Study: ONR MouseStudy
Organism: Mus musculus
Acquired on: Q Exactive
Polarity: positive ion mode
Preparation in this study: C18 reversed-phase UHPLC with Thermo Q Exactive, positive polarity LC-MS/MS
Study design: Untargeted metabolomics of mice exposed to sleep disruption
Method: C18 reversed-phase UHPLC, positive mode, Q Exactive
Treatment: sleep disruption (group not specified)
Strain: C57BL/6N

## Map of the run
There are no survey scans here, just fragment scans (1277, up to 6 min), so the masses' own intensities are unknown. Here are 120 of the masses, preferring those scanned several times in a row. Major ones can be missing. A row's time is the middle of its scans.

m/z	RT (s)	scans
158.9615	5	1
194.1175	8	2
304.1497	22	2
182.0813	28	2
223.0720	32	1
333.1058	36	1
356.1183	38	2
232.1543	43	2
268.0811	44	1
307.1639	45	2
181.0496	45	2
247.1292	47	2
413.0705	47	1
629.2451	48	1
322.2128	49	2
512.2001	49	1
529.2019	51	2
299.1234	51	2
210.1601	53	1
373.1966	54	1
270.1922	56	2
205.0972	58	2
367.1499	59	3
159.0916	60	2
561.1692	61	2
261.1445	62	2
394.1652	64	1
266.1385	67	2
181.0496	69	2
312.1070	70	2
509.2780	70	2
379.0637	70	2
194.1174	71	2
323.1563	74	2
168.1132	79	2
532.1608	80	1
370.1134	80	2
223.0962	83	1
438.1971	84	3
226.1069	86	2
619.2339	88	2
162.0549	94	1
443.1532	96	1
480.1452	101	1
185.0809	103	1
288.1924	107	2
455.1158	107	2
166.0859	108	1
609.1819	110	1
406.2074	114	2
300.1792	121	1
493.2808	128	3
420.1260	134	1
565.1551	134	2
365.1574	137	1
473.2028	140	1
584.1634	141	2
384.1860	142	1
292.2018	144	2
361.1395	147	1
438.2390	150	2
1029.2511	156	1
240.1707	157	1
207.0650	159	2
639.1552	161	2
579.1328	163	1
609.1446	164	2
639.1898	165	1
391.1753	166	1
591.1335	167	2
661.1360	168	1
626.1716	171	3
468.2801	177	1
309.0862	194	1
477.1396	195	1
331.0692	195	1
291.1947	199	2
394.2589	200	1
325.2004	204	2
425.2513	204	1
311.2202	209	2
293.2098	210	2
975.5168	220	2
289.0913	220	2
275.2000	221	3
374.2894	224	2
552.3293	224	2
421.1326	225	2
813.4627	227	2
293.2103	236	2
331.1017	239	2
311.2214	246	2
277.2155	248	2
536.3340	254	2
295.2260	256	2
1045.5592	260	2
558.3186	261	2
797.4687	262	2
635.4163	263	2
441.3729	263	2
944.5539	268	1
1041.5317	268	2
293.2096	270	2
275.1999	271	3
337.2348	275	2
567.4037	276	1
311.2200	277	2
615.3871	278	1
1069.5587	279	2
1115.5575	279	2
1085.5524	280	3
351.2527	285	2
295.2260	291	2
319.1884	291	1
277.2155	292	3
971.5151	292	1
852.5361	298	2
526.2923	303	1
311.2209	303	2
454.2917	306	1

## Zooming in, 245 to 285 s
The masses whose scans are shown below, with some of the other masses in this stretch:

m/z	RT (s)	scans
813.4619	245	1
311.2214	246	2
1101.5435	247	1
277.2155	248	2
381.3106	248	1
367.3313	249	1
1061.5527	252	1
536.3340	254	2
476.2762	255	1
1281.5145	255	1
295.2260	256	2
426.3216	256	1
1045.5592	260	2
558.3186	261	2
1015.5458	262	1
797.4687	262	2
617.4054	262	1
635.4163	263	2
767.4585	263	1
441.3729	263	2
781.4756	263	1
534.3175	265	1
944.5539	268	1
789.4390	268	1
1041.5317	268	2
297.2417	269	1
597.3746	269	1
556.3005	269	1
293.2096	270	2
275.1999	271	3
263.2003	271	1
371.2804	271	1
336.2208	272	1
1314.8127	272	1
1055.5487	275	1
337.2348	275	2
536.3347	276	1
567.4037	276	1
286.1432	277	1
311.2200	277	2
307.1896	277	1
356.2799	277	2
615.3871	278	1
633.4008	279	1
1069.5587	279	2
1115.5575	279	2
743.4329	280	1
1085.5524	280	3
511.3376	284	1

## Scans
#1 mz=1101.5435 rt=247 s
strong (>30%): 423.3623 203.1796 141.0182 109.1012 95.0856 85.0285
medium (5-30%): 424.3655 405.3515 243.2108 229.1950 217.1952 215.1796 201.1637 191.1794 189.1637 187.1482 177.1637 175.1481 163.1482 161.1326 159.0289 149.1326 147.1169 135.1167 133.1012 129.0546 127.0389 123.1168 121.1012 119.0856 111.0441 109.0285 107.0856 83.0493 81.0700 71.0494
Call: Ion formula C54H85O23+; adduct and structure open. (p = 0.92).
Fragment ions:
423.3623 C30H47O+
405.3515 C30H45+
243.2108 C18H27+
229.1950 C17H25+
217.1952 C16H25+
215.1796 C16H23+
203.1796 C15H23+
201.1637 C15H21+
191.1794 C14H23+
189.1637 C14H21+
187.1482 C14H19+
177.1637 C13H21+
175.1481 C13H19+
163.1482 C12H19+
161.1326 C12H17+
159.0289 C6H7O5+
149.1326 C11H17+
147.1169 C11H15+
141.0182 C6H5O4+
135.1167 C10H15+
133.1012 C10H13+
129.0546 C6H9O3+
127.0389 C6H7O3+
123.1168 C9H15+
121.1012 C9H13+
119.0856 C9H11+
111.0441 C6H7O2+
109.1012 C8H13+
109.0285 C6H5O2+
107.0856 C8H11+
95.0856 C7H11+
85.0285 C4H5O2+
83.0493 C5H7O+
81.0700 C6H9+
71.0494 C4H7O+

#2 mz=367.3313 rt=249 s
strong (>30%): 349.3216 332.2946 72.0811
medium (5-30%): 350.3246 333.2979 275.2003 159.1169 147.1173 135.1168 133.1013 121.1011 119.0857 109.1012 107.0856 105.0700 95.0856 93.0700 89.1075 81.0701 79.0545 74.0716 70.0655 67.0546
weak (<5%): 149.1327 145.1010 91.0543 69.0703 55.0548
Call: Ion formula C22H43N2O2+; adduct and structure open. (p = 0.99).
Fragment ions:
349.3216 C22H41N2O+ loss of H2O
332.2946 C22H38NO+ loss of H2O + NH3
159.1169 C12H15+
149.1327 C11H17+
147.1173 C11H15+
145.1010 C11H13+
135.1168 C10H15+
133.1013 C10H13+
121.1011 C9H13+
119.0857 C9H11+
109.1012 C8H13+
107.0856 C8H11+
105.0700 C8H9+
95.0856 C7H11+
93.0700 C7H9+
91.0543 C7H7+
89.1075 C4H13N2+
81.0701 C6H9+
79.0545 C6H7+
72.0811 C4H10N+
70.0655 C4H8N+
69.0703 C5H9+
67.0546 C5H7+
55.0548 C4H7+

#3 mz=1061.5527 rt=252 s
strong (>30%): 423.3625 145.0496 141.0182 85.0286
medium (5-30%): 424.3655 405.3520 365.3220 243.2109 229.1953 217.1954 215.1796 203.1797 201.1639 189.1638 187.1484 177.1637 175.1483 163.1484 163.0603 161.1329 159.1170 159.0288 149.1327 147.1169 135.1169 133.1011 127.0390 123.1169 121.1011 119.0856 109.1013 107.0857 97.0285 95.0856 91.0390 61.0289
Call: Ion formula C52H85O22+; adduct and structure open. (p = 1.00).
Fragment ions:
423.3625 C30H47O+
405.3520 C30H45+
365.3220 C27H41+
243.2109 C18H27+
229.1953 C17H25+
217.1954 C16H25+
215.1796 C16H23+
203.1797 C15H23+
201.1639 C15H21+
189.1638 C14H21+
187.1484 C14H19+
177.1637 C13H21+
175.1483 C13H19+
163.1484 C12H19+
163.0603 C6H11O5+
161.1329 C12H17+
159.1170 C12H15+
159.0288 C6H7O5+
149.1327 C11H17+
147.1169 C11H15+
145.0496 C6H9O4+
141.0182 C6H5O4+
135.1169 C10H15+
133.1011 C10H13+
127.0390 C6H7O3+
123.1169 C9H15+
121.1011 C9H13+
119.0856 C9H11+
109.1013 C8H13+
107.0857 C8H11+
97.0285 C5H5O2+
95.0856 C7H11+
91.0390 C3H7O3+
85.0286 C4H5O2+
61.0289 C2H5O2+

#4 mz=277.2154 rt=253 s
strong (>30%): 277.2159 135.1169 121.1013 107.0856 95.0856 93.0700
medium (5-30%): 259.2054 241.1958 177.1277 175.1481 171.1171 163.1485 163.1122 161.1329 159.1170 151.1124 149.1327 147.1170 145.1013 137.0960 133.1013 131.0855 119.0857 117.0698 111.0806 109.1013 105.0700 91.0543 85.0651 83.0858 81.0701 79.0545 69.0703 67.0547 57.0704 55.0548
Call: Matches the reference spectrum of FA 18:4: C18H28O2, ion [M+H]+. Double-bond position and branching are not determined.
Fragment ions:
277.2159 C18H29O2+ precursor
259.2054 C18H27O+ loss of H2O
241.1958 C18H25+ loss of 2 H2O
177.1277 C12H17O+
175.1481 C13H19+
163.1485 C12H19+
163.1122 C11H15O+
161.1329 C12H17+
159.1170 C12H15+
151.1124 C10H15O+
149.1327 C11H17+
147.1170 C11H15+
145.1013 C11H13+
137.0960 C9H13O+
135.1169 C10H15+
133.1013 C10H13+
131.0855 C10H11+
121.1013 C9H13+
119.0857 C9H11+
117.0698 C9H9+
111.0806 C7H11O+
109.1013 C8H13+
107.0856 C8H11+
105.0700 C8H9+
95.0856 C7H11+
93.0700 C7H9+
91.0543 C7H7+
85.0651 C5H9O+
83.0858 C6H11+
81.0701 C6H9+
79.0545 C6H7+
69.0703 C5H9+
67.0547 C5H7+
57.0704 C4H9+
55.0548 C4H7+

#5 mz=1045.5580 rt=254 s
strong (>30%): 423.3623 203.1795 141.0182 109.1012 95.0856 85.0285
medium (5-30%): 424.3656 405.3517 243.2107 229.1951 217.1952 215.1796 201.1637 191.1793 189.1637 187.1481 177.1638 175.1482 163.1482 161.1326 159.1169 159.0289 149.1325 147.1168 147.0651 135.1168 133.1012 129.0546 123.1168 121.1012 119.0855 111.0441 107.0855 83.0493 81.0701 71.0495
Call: Ion formula C52H85O21+; adduct and structure open. (p = 1.00).
Fragment ions:
423.3623 C30H47O+
405.3517 C30H45+
243.2107 C18H27+
229.1951 C17H25+
217.1952 C16H25+
215.1796 C16H23+
203.1795 C15H23+
201.1637 C15H21+
191.1793 C14H23+
189.1637 C14H21+
187.1481 C14H19+
177.1638 C13H21+
175.1482 C13H19+
163.1482 C12H19+
161.1326 C12H17+
159.1169 C12H15+
159.0289 C6H7O5+
149.1325 C11H17+
147.1168 C11H15+
147.0651 C6H11O4+
141.0182 C6H5O4+
135.1168 C10H15+
133.1012 C10H13+
129.0546 C6H9O3+
123.1168 C9H15+
121.1012 C9H13+
119.0855 C9H11+
111.0441 C6H7O2+
109.1012 C8H13+
107.0855 C8H11+
95.0856 C7H11+
85.0285 C4H5O2+
83.0493 C5H7O+
81.0701 C6H9+
71.0495 C4H7O+

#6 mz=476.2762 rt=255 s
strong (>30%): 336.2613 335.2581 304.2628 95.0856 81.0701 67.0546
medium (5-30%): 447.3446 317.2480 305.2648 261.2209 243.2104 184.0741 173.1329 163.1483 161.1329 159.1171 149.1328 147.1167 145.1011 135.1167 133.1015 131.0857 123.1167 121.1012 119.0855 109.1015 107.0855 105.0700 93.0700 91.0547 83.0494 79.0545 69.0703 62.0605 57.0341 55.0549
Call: Ion formula C23H43NO7P+; adduct and structure open. (p = 1.00). Likely class: Glycerophospholipids.
Fragment ions:
335.2581 C21H35O3+
317.2480 C21H33O2+
304.2628 C20H34NO+
261.2209 C18H29O+
243.2104 C18H27+
184.0741 C5H15NO4P+
173.1329 C13H17+
163.1483 C12H19+
161.1329 C12H17+
159.1171 C12H15+
149.1328 C11H17+
147.1167 C11H15+
145.1011 C11H13+
135.1167 C10H15+
133.1015 C10H13+
131.0857 C10H11+
123.1167 C9H15+
121.1012 C9H13+
119.0855 C9H11+
109.1015 C8H13+
107.0855 C8H11+
105.0700 C8H9+
95.0856 C7H11+
93.0700 C7H9+
91.0547 C7H7+
83.0494 C5H7O+
81.0701 C6H9+
79.0545 C6H7+
69.0703 C5H9+
67.0546 C5H7+
62.0605 C2H8NO+
57.0341 C3H5O+
55.0549 C4H7+

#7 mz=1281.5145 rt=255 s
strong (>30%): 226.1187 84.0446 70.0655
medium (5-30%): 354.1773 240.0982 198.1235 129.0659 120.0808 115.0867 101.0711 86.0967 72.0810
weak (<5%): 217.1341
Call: By mass alone: 120.0808 C8H10N+, 115.0867 C5H11N2O+, 101.0711 C4H9N2O+, 86.0967 C5H12N+, 84.0446 C4H6NO+, 72.0810 C4H10N+, 70.0655 C4H8N+. Often a marker: 84.0446 (glutamate or glutamine fragment), 70.0655 (proline immonium); isomers are possible.

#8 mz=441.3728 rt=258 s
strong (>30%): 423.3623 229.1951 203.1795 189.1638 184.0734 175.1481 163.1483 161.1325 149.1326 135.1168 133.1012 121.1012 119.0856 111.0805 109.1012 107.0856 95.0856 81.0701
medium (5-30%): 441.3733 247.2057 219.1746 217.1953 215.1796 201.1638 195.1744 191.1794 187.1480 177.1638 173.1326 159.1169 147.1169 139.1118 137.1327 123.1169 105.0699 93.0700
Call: Neutral formula C30H48O2 ([M+H]+); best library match Soyaspongenol C, SMILES CC1(C)C=CC2(C)CCC3(C)C(=CCC4C5(C)CCC(O)C(C)(CO)C5CCC43C)C2C1.
Fragment ions:
441.3733 C30H49O2+ precursor
423.3623 C30H47O+ loss of H2O
247.2057 C17H27O+
229.1951 C17H25+
219.1746 C15H23O+
217.1953 C16H25+
215.1796 C16H23+
203.1795 C15H23+
201.1638 C15H21+
191.1794 C14H23+
189.1638 C14H21+
187.1480 C14H19+
177.1638 C13H21+
175.1481 C13H19+
173.1326 C13H17+
163.1483 C12H19+
161.1325 C12H17+
159.1169 C12H15+
149.1326 C11H17+
147.1169 C11H15+
137.1327 C10H17+
135.1168 C10H15+
133.1012 C10H13+
123.1169 C9H15+
121.1012 C9H13+
119.0856 C9H11+
111.0805 C7H11O+
109.1012 C8H13+
107.0856 C8H11+
105.0699 C8H9+
95.0856 C7H11+
93.0700 C7H9+
81.0701 C6H9+

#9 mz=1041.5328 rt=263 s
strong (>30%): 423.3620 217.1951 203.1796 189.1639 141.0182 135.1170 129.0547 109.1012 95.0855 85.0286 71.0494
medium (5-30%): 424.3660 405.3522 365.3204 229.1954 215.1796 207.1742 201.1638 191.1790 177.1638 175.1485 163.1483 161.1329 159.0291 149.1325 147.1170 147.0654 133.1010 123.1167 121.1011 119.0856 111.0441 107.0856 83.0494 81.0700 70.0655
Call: By mass alone: 163.1483 C12H19+, 161.1329 C12H17+, 149.1325 C11H17+, 147.1170 C11H15+, 135.1170 C10H15+, 133.1010 C10H13+, 123.1167 C9H15+, 121.1011 C9H13+, 119.0856 C9H11+, 109.1012 C8H13+, 107.0856 C8H11+, 95.0855 C7H11+, 85.0286 C4H5O2+, 83.0494 C5H7O+, 81.0700 C6H9+, 71.0494 C4H7O+, 70.0655 C4H8N+. Often a marker: 70.0655 (proline immonium); isomers are possible.

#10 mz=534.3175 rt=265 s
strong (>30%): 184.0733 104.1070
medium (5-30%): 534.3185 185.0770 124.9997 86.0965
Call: Likely the lipid PC 18:2 (C26H48NO8P, [M+H]+). (p = 0.88).
Fragment ions:
534.3185 C26H49NO8P+ precursor
184.0733 C5H15NO4P+
124.9997 C2H6O4P+
104.1070 C5H14NO+
86.0965 C5H12N+

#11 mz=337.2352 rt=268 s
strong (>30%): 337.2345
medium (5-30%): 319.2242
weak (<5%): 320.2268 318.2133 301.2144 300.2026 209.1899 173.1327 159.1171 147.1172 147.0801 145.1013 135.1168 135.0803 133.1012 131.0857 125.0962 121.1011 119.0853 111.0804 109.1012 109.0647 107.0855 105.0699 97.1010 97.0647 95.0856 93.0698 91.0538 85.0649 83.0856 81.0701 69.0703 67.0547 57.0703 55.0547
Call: Losses from the precursor: H2O to 319.2242, 2 H2O to 301.2144. By mass alone: 135.1168 C10H15+, 133.1012 C10H13+, 131.0857 C10H11+, 121.1011 C9H13+, 119.0853 C9H11+, 109.1012 C8H13+, 107.0855 C8H11+, 105.0699 C8H9+, 97.1010 C7H13+, 95.0856 C7H11+, 93.0698 C7H9+, 91.0538 C7H7+, 83.0856 C6H11+, 81.0701 C6H9+, 69.0703 C5H9+, 67.0547 C5H7+, 57.0703 C4H9+, 55.0547 C4H7+. Tentative formulas, best first: C18H34NaO4+ 0.26.

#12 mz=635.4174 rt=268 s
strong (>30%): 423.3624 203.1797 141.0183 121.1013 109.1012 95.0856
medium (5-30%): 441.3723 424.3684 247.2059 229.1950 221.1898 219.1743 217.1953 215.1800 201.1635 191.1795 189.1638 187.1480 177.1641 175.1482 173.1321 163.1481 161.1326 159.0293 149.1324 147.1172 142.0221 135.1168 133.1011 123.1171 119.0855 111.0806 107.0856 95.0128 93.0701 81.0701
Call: Ion C36H59O9+, likely [M+H]+ of C36H58O9; structure open. (p = 0.89).
Fragment ions:
441.3723 C30H49O2+
423.3624 C30H47O+
247.2059 C17H27O+
229.1950 C17H25+
221.1898 C15H25O+
219.1743 C15H23O+
217.1953 C16H25+
215.1800 C16H23+
203.1797 C15H23+
201.1635 C15H21+
191.1795 C14H23+
189.1638 C14H21+
187.1480 C14H19+
177.1641 C13H21+
175.1482 C13H19+
173.1321 C13H17+
163.1481 C12H19+
161.1326 C12H17+
159.0293 C6H7O5+
149.1324 C11H17+
147.1172 C11H15+
141.0183 C6H5O4+
135.1168 C10H15+
133.1011 C10H13+
123.1171 C9H15+
121.1013 C9H13+
119.0855 C9H11+
111.0806 C7H11O+
109.1012 C8H13+
107.0856 C8H11+
95.0856 C7H11+
95.0128 C5H3O2+
93.0701 C7H9+
81.0701 C6H9+
Structure candidates for C36H58O9 [M+H]+, most likely first:
soyasapogenol B 3-O-beta-glucuronide, CC1(C)CC(O)C2(C)CCC3(C)C(=CCC4C5(C)CCC(OC6OC(C(=O)O)C(O)C(O)C6O)C(C)(CO)C5CCC43C)C2C1, p=17%
not listed, p=83%

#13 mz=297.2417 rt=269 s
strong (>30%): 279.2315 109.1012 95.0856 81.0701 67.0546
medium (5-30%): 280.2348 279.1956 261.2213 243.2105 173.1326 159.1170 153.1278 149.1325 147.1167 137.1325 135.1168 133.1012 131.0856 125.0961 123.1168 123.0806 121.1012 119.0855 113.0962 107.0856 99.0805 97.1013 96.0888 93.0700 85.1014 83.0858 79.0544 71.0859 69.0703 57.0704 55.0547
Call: Tentatively the lipid FA 18:2;O (C18H32O3, [M+H]+). This scan alone may not settle the call. (p = 0.51).
Fragment ions:
279.2315 C18H31O2+ loss of H2O
261.2213 C18H29O+ loss of 2 H2O
243.2105 C18H27+ loss of 3 H2O
159.1170 C12H15+
153.1278 C10H17O+
149.1325 C11H17+
147.1167 C11H15+
137.1325 C10H17+
135.1168 C10H15+
133.1012 C10H13+
131.0856 C10H11+
125.0961 C8H13O+
123.1168 C9H15+
123.0806 C8H11O+
121.1012 C9H13+
119.0855 C9H11+
113.0962 C7H13O+
109.1012 C8H13+
107.0856 C8H11+
99.0805 C6H11O+
97.1013 C7H13+
95.0856 C7H11+
93.0700 C7H9+
85.1014 C6H13+
83.0858 C6H11+
81.0701 C6H9+
79.0544 C6H7+
71.0859 C5H11+
69.0703 C5H9+
67.0546 C5H7+
57.0704 C4H9+
55.0547 C4H7+

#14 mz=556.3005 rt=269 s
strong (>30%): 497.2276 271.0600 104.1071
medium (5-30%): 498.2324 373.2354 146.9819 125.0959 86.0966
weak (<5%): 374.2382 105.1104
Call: Elutes with scan 10, and together they fit one molecule, C26H48NO8P, as [M+H]+ there and [M+Na]+ here. The ion is then C26H48NNaO8P+.
Fragment ions:
497.2276 C23H39NaO8P+ loss of C3H9N
146.9819 C2H5NaO4P+
125.0959 C8H13O+
104.1071 C5H14NO+
86.0966 C5H12N+
Structure candidates for C26H48NO8P [M+Na]+, most likely first:
CCCCCc1oc(CCCCCCC(=O)OCC(O)COP(=O)([O-])OCC[N+](C)(C)C)c(C)c1C (in silico), p=12%
CCCCCc1oc(CCCCCCC(=O)OC(CO)COP(=O)([O-])OCC[N+](C)(C)C)c(C)c1C (in silico), p=5%
not listed, p=83%

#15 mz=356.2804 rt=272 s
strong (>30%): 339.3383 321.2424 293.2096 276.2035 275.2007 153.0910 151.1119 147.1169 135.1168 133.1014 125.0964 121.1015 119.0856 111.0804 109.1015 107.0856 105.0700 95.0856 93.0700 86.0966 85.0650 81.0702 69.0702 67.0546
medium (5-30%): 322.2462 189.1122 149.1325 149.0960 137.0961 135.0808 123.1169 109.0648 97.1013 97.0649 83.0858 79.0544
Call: Best ion formula, uncertain: C20H38NO4+. (p = 0.53).
Fragment ions:
321.2424 C20H33O3+ loss of H2O + NH3
293.2096 C18H29O3+
275.2007 C18H27O2+
189.1122 C9H17O4+
153.0910 C9H13O2+
151.1119 C10H15O+
149.1325 C11H17+
149.0960 C10H13O+
147.1169 C11H15+
137.0961 C9H13O+
135.1168 C10H15+
135.0808 C9H11O+
133.1014 C10H13+
125.0964 C8H13O+
123.1169 C9H15+
121.1015 C9H13+
119.0856 C9H11+
111.0804 C7H11O+
109.1015 C8H13+
109.0648 C7H9O+
107.0856 C8H11+
105.0700 C8H9+
97.1013 C7H13+
97.0649 C6H9O+
95.0856 C7H11+
93.0700 C7H9+
85.0650 C5H9O+
83.0858 C6H11+
81.0702 C6H9+
79.0544 C6H7+
69.0702 C5H9+
67.0546 C5H7+

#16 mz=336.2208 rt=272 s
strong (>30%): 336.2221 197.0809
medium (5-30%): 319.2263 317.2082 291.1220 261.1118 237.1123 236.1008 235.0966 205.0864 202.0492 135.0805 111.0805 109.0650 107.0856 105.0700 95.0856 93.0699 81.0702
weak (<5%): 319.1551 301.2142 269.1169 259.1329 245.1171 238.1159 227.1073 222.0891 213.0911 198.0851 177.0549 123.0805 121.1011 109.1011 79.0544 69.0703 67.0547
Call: By mass alone: 121.1011 C9H13+, 109.1011 C8H13+, 109.0650 C7H9O+, 107.0856 C8H11+, 105.0700 C8H9+, 95.0856 C7H11+, 93.0699 C7H9+, 81.0702 C6H9+, 79.0544 C6H7+, 69.0703 C5H9+, 67.0547 C5H7+.

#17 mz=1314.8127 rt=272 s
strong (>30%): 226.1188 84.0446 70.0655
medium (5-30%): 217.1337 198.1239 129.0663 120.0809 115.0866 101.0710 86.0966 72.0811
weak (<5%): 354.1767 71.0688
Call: By mass alone: 120.0809 C8H10N+, 115.0866 C5H11N2O+, 101.0710 C4H9N2O+, 86.0966 C5H12N+, 84.0446 C4H6NO+, 72.0811 C4H10N+, 70.0655 C4H8N+. Often a marker: 120.0809 (phenylalanine immonium), 84.0446 (glutamate or glutamine fragment), 70.0655 (proline immonium); isomers are possible.

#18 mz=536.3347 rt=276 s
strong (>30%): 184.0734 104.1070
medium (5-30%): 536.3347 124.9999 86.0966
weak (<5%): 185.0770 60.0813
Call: Tentatively the lipid LPC 18:2;O (C26H50NO8P, [M+H]+). (p = 0.95).
Fragment ions:
536.3347 C26H51NO8P+ precursor
184.0734 C5H15NO4P+
124.9999 C2H6O4P+
104.1070 C5H14NO+
86.0966 C5H12N+
60.0813 C3H10N+

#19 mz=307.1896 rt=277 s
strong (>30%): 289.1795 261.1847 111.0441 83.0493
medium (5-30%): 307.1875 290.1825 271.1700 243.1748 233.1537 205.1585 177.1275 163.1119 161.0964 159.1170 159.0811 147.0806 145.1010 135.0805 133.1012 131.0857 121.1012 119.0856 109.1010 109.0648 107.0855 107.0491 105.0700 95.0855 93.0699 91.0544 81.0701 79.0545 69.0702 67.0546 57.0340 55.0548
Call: Tentatively the lipid FA 18:5;O2 (C18H26O4, [M+H]+). (p = 0.52).
Fragment ions:
307.1875 C18H27O4+ precursor
289.1795 C18H25O3+ loss of H2O
271.1700 C18H23O2+ loss of 2 H2O
261.1847 C17H25O2+ loss of CH2O2
243.1748 C17H23O+ loss of CH2O2 + H2O
233.1537 C15H21O2+ loss of C3H6O2
205.1585 C14H21O+
177.1275 C12H17O+
163.1119 C11H15O+
161.0964 C11H13O+
159.1170 C12H15+
159.0811 C11H11O+
147.0806 C10H11O+
145.1010 C11H13+
135.0805 C9H11O+
133.1012 C10H13+
131.0857 C10H11+
121.1012 C9H13+
119.0856 C9H11+
111.0441 C6H7O2+
109.1010 C8H13+
109.0648 C7H9O+
107.0855 C8H11+
107.0491 C7H7O+
105.0700 C8H9+
95.0855 C7H11+
93.0699 C7H9+
91.0544 C7H7+
83.0493 C5H7O+
81.0701 C6H9+
79.0545 C6H7+
69.0702 C5H9+
67.0546 C5H7+
57.0340 C3H5O+
55.0548 C4H7+

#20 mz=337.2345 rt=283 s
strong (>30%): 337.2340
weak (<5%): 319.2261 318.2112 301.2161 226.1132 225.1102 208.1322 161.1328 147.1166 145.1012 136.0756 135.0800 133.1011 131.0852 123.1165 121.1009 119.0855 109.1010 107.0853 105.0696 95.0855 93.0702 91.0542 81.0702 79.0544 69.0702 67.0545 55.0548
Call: Ion C18H34NaO4+, likely [M+Na]+ of C18H34O4; structure open. (p = 0.92). Likely class: Fatty Acyls.
Fragment ions:
337.2340 C18H34NaO4+ precursor
319.2261 C18H32NaO3+ loss of H2O
225.1102 C10H18NaO4+
161.1328 C12H17+
147.1166 C11H15+
145.1012 C11H13+
135.0800 C9H11O+
133.1011 C10H13+
131.0852 C10H11+
123.1165 C9H15+
121.1009 C9H13+
119.0855 C9H11+
109.1010 C8H13+
107.0853 C8H11+
105.0696 C8H9+
95.0855 C7H11+
93.0702 C7H9+
91.0542 C7H7+
81.0702 C6H9+
79.0544 C6H7+
69.0702 C5H9+
67.0545 C5H7+
55.0548 C4H7+

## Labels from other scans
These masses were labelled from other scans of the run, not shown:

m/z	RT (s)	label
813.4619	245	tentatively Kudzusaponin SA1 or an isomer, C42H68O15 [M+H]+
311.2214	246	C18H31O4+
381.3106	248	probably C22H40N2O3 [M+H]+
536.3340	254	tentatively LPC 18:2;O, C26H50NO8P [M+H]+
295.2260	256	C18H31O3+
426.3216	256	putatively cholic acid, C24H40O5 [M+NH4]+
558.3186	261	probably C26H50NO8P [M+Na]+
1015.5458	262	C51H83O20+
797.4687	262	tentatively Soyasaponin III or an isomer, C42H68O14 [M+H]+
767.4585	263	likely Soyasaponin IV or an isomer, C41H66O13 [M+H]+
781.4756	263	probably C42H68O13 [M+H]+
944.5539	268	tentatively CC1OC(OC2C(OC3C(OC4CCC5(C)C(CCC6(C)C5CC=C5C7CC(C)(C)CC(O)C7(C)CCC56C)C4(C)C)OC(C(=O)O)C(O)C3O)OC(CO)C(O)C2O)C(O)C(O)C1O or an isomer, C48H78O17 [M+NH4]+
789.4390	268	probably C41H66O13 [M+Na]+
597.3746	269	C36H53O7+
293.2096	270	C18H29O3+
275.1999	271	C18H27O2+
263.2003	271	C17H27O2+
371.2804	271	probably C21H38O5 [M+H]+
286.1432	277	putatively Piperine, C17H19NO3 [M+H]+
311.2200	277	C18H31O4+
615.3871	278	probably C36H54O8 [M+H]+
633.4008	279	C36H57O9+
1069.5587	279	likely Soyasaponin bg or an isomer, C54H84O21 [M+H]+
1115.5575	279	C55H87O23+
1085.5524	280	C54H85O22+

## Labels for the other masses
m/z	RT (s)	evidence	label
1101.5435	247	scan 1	C54H85O23+
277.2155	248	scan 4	putatively FA 18:4, C18H28O2 [M+H]+
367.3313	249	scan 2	C22H43N2O2+
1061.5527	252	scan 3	C52H85O22+
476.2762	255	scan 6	C23H43NO7P+
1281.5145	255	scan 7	unassigned
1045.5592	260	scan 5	C52H85O21+
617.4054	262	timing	probably [M+H-H2O]+ of the molecule that gives 635.4163 (C36H58O9)
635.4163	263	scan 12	probably C36H58O9 [M+H]+
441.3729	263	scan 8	putatively Soyaspongenol C, C30H48O2 [M+H]+
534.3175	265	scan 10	likely PC 18:2, C26H48NO8P [M+H]+
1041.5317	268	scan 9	unassigned
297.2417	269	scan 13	tentatively FA 18:2;O, C18H32O3 [M+H]+
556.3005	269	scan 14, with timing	probably [M+Na]+ of the molecule that gives 534.3175 (likely PC 18:2)
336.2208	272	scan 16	unassigned
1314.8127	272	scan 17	unassigned
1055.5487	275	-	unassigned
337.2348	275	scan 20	probably C18H34O4 [M+Na]+
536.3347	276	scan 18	tentatively LPC 18:2;O, C26H50NO8P [M+H]+
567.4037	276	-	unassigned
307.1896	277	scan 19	tentatively FA 18:5;O2, C18H26O4 [M+H]+
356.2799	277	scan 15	tentatively C20H38NO4+
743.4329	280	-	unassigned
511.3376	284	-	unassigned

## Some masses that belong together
- At 263 s, 2 masses probably come from one molecule, C36H58O9: 635.4163 [M+H]+ and 617.4054 [M+H-H2O]+.
- At 265 s, 2 masses probably come from one molecule, likely PC 18:2 (C26H48NO8P): 534.3175 [M+H]+ and 556.3005 [M+Na]+.